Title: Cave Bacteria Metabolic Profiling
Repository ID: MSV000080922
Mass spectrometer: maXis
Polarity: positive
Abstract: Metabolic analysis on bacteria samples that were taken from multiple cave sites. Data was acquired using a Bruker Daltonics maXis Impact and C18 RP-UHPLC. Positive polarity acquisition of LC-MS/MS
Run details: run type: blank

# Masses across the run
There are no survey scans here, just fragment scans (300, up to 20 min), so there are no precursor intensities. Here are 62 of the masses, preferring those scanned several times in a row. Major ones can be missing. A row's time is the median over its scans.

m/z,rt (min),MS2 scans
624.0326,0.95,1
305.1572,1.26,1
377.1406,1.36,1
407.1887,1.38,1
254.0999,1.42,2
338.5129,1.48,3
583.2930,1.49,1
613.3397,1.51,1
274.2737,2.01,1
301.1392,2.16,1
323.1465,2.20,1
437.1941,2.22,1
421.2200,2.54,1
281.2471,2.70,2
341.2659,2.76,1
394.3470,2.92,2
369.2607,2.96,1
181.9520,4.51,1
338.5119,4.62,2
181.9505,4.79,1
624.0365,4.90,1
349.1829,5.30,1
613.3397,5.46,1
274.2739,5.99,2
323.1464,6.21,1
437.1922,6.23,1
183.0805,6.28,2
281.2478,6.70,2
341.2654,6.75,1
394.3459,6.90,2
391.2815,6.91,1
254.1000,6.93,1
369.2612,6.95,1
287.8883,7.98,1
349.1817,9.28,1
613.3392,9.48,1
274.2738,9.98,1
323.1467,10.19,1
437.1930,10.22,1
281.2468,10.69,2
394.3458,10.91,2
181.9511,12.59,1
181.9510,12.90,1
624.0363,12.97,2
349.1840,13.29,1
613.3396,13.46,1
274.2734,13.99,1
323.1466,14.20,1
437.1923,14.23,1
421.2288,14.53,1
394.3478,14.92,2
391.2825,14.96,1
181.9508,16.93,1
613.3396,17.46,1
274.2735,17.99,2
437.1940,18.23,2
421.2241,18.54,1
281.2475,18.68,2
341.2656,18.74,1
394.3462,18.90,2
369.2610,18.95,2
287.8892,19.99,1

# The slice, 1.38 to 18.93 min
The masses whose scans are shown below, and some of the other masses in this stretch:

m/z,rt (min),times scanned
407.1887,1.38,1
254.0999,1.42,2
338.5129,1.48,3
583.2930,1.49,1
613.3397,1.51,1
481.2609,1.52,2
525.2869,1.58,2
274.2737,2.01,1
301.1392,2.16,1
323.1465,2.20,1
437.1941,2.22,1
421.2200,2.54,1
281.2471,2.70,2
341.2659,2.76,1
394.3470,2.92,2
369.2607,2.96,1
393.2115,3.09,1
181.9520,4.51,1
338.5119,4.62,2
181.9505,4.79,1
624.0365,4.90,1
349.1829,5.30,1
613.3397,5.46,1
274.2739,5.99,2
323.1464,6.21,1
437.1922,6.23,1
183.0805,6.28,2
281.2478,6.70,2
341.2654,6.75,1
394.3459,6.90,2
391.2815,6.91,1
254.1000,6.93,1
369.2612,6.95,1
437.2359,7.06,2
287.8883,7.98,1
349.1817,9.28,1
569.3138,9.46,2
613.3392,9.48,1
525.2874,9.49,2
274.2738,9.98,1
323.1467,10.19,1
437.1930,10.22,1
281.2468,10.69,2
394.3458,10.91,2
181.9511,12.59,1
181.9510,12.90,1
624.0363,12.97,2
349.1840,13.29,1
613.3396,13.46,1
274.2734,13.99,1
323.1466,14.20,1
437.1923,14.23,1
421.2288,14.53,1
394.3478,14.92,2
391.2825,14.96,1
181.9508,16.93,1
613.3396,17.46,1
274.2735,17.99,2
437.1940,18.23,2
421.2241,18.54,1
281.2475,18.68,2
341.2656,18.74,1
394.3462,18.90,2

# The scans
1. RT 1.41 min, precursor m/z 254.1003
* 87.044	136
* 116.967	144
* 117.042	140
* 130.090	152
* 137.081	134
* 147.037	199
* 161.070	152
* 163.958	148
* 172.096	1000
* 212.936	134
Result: By mass alone: 87.044 C4H7O2+. Tentative formulas, best first: C12H16NO5+, score 0.18. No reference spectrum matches.

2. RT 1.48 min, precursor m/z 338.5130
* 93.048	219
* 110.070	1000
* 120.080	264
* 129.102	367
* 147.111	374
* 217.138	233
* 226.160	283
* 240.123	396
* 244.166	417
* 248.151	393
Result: No formula scored well. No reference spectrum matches.

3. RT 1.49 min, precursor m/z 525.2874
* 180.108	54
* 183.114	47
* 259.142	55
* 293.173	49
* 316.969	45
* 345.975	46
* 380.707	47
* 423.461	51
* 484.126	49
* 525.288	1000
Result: Ion formula C22H46NaO12+; adduct and structure open. This ion alone may not settle the call.

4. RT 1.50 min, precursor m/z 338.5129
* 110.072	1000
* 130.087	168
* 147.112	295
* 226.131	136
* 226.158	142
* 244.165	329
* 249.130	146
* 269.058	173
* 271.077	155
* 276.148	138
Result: No formula scored well. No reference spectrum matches.

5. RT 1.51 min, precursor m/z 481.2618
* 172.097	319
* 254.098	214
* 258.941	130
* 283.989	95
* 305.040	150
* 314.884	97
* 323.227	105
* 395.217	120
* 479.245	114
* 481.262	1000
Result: Ion formula probably C20H42NaO11+. This ion alone may not settle the call.

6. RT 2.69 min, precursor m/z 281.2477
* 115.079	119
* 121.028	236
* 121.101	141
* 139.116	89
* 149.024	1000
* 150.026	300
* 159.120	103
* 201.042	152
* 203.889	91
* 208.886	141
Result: Ion formula probably C18H33O2+. Some main peaks are unassigned, so the spectrum may be mixed.

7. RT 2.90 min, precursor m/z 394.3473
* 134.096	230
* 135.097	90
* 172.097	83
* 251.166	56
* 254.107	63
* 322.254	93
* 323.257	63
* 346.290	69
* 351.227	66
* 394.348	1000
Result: [M+H]+ of C28H43N, probably DODPA, CC(C)(C)CC(C)(C)c1ccc(Nc2ccc(C(C)(C)CC(C)(C)C)cc2)cc1.

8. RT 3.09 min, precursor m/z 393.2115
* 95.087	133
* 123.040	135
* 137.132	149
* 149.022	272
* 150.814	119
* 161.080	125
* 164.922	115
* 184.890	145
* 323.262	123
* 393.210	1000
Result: By mass alone: 95.087 C7H11+. No formula scored well. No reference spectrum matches.

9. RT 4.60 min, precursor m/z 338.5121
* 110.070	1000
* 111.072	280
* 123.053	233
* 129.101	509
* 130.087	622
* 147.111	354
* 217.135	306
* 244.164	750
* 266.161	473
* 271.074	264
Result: No formula scored well. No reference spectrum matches.

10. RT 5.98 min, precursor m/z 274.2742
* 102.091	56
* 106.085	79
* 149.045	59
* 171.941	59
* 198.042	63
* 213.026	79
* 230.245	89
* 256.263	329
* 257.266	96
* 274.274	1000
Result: Ion formula probably C16H36NO2+.

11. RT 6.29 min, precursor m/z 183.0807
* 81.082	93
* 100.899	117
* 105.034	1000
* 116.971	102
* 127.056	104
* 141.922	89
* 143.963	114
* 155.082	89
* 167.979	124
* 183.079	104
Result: Tentatively Benzophenone, O=C(c1ccccc1)c1ccccc1 (C13H10O, [M+H]+). A better scan would help confirm this.
Candidates for C13H10O [M+H]+, with the chance of each: Benzophenone, O=C(c1ccccc1)c1ccccc1 (53%); Atractylodin, CC=CC#CC#CC=Cc1ccco1 (5%); none of these (42%)
Fragment ions: m/z 105.034 C7H5O+; m/z 183.079 C13H11O+ (precursor)

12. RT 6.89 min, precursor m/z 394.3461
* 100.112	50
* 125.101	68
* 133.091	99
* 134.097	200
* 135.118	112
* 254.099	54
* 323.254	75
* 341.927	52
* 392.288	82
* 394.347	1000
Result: Ion formula probably C28H44N+. A better scan would help confirm this.

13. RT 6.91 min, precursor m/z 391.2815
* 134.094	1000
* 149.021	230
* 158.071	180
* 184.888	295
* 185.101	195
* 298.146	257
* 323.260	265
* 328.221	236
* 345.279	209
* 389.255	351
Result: Mass differences fit CH2O2 to 345.279. No formula scored well. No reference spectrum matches.

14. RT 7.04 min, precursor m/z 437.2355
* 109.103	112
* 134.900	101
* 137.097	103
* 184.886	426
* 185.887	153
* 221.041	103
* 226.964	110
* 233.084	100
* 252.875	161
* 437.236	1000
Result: By mass alone: 109.103 C8H13+. No formula scored well. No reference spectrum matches.

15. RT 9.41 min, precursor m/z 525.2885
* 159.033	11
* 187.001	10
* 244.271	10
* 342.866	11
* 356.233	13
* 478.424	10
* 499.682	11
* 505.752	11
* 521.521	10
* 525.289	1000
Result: Ion formula probably C22H46NaO12+. This ion alone may not settle the call.

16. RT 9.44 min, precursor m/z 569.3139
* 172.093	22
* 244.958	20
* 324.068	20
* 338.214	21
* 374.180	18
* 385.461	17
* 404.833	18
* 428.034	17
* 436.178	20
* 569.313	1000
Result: Ion formula probably C24H50NaO13+. This ion alone may not settle the call.

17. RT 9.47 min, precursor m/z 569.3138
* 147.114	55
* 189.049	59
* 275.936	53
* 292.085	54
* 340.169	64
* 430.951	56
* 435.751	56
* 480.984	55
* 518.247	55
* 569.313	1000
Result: Ion formula probably C24H50NaO13+. This ion alone may not settle the call.

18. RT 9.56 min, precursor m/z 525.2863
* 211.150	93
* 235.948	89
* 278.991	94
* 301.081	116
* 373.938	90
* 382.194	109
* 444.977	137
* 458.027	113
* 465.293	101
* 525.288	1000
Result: Ion formula probably C22H46NaO12+. This ion alone may not settle the call.

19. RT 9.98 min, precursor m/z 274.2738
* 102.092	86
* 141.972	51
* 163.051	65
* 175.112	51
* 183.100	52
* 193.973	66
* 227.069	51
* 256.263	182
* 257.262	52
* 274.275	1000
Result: Ion formula probably C16H36NO2+.

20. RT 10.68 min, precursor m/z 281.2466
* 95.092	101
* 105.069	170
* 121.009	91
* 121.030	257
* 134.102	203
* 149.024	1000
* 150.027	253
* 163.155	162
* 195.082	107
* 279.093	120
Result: No formula scored well. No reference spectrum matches.

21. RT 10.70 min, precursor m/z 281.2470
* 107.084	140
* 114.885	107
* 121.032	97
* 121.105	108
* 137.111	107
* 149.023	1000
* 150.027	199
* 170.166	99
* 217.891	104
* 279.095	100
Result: No formula scored well. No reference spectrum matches.

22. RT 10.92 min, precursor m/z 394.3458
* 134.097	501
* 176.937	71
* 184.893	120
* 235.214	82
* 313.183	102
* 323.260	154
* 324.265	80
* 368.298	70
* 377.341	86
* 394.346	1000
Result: Ion formula probably C28H44N+. A better scan would help confirm this.

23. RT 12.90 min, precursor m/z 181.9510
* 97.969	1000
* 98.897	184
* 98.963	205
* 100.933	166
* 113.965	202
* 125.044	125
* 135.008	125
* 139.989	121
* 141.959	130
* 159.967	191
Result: Likely inorganic or metal-containing ion. A better scan would help confirm this.

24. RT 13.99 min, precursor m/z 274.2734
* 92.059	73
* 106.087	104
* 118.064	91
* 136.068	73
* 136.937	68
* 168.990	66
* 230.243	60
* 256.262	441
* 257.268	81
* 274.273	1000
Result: Ion formula probably C16H36NO2+.

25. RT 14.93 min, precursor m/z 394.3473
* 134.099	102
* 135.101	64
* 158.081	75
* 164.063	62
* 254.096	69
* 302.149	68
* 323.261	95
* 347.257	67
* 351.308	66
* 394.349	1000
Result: Ion formula probably C28H44N+. A better scan would help confirm this.

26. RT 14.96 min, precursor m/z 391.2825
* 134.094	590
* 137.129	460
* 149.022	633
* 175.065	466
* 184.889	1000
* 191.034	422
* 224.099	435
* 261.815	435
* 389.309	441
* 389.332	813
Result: Ion formula probably C24H39O4+. A better scan would help confirm this. Some main peaks are unassigned, so the spectrum may be mixed.

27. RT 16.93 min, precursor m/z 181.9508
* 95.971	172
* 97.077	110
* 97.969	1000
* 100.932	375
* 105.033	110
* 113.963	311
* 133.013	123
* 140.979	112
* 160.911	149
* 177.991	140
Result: Likely inorganic or metal-containing ion. A better scan would help confirm this.

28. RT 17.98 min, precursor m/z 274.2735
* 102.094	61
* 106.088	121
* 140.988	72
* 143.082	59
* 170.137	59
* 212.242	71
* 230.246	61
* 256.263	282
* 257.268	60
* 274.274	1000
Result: Ion formula probably C16H36NO2+.

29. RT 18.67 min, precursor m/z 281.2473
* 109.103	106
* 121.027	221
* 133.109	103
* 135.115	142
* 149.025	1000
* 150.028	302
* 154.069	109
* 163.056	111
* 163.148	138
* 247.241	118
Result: No formula scored well. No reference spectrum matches.

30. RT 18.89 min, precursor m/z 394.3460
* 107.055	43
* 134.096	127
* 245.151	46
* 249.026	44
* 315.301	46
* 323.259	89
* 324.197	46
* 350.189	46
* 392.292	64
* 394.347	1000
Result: Ion formula C28H44N+; adduct and structure open. A better scan would help confirm this.

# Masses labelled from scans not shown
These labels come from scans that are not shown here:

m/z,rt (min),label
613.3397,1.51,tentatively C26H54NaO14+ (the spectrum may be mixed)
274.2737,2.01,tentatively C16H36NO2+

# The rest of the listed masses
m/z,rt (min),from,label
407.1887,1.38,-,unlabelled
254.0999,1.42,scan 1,unlabelled
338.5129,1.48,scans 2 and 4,unlabelled
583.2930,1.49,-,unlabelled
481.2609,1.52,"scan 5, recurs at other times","tentatively C20H42NaO11+ (perhaps background, or a peak's tail)"
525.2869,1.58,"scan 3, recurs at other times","probably C22H46NaO12+ (perhaps background, or a peak's tail)"
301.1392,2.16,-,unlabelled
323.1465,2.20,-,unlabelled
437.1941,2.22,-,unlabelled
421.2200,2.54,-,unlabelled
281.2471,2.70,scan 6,tentatively C18H33O2+ (the spectrum may be mixed)
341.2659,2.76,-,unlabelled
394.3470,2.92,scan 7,"likely DODPA, C28H43N [M+H]+, usually a lab contaminant"
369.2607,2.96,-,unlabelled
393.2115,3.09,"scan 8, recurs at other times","unlabelled (perhaps background, or a peak's tail)"
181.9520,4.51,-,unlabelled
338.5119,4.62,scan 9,unlabelled
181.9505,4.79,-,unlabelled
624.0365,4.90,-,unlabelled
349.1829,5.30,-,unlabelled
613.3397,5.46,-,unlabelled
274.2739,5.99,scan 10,tentatively C16H36NO2+
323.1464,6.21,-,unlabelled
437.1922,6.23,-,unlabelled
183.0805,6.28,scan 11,"tentatively Benzophenone, C13H10O [M+H]+, usually a lab contaminant"
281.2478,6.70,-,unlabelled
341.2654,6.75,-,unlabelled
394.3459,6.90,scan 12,tentatively C28H44N+
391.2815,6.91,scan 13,unlabelled
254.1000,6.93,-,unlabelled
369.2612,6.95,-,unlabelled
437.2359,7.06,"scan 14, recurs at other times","unlabelled (perhaps background, or a peak's tail)"
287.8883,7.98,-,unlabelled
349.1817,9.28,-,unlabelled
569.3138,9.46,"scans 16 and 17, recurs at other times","tentatively C24H50NaO13+ (perhaps background, or a peak's tail)"
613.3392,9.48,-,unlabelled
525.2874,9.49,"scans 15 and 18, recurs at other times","tentatively C22H46NaO12+ (perhaps background, or a peak's tail)"
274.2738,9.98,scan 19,tentatively C16H36NO2+
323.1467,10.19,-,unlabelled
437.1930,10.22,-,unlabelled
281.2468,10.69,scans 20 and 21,unlabelled
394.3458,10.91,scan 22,tentatively C28H44N+
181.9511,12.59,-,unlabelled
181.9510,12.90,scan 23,probably an inorganic or metal-containing ion
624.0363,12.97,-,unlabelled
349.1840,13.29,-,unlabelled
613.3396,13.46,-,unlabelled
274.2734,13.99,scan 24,tentatively C16H36NO2+
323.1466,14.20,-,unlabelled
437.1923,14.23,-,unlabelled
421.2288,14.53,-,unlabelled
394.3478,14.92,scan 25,tentatively C28H44N+
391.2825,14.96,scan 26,tentatively C24H39O4+ (the spectrum may be mixed)
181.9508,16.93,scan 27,probably an inorganic or metal-containing ion
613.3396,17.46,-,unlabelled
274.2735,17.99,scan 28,tentatively C16H36NO2+
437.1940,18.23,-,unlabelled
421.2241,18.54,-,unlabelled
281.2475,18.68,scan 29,unlabelled
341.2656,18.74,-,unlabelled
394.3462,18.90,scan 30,probably C28H44N+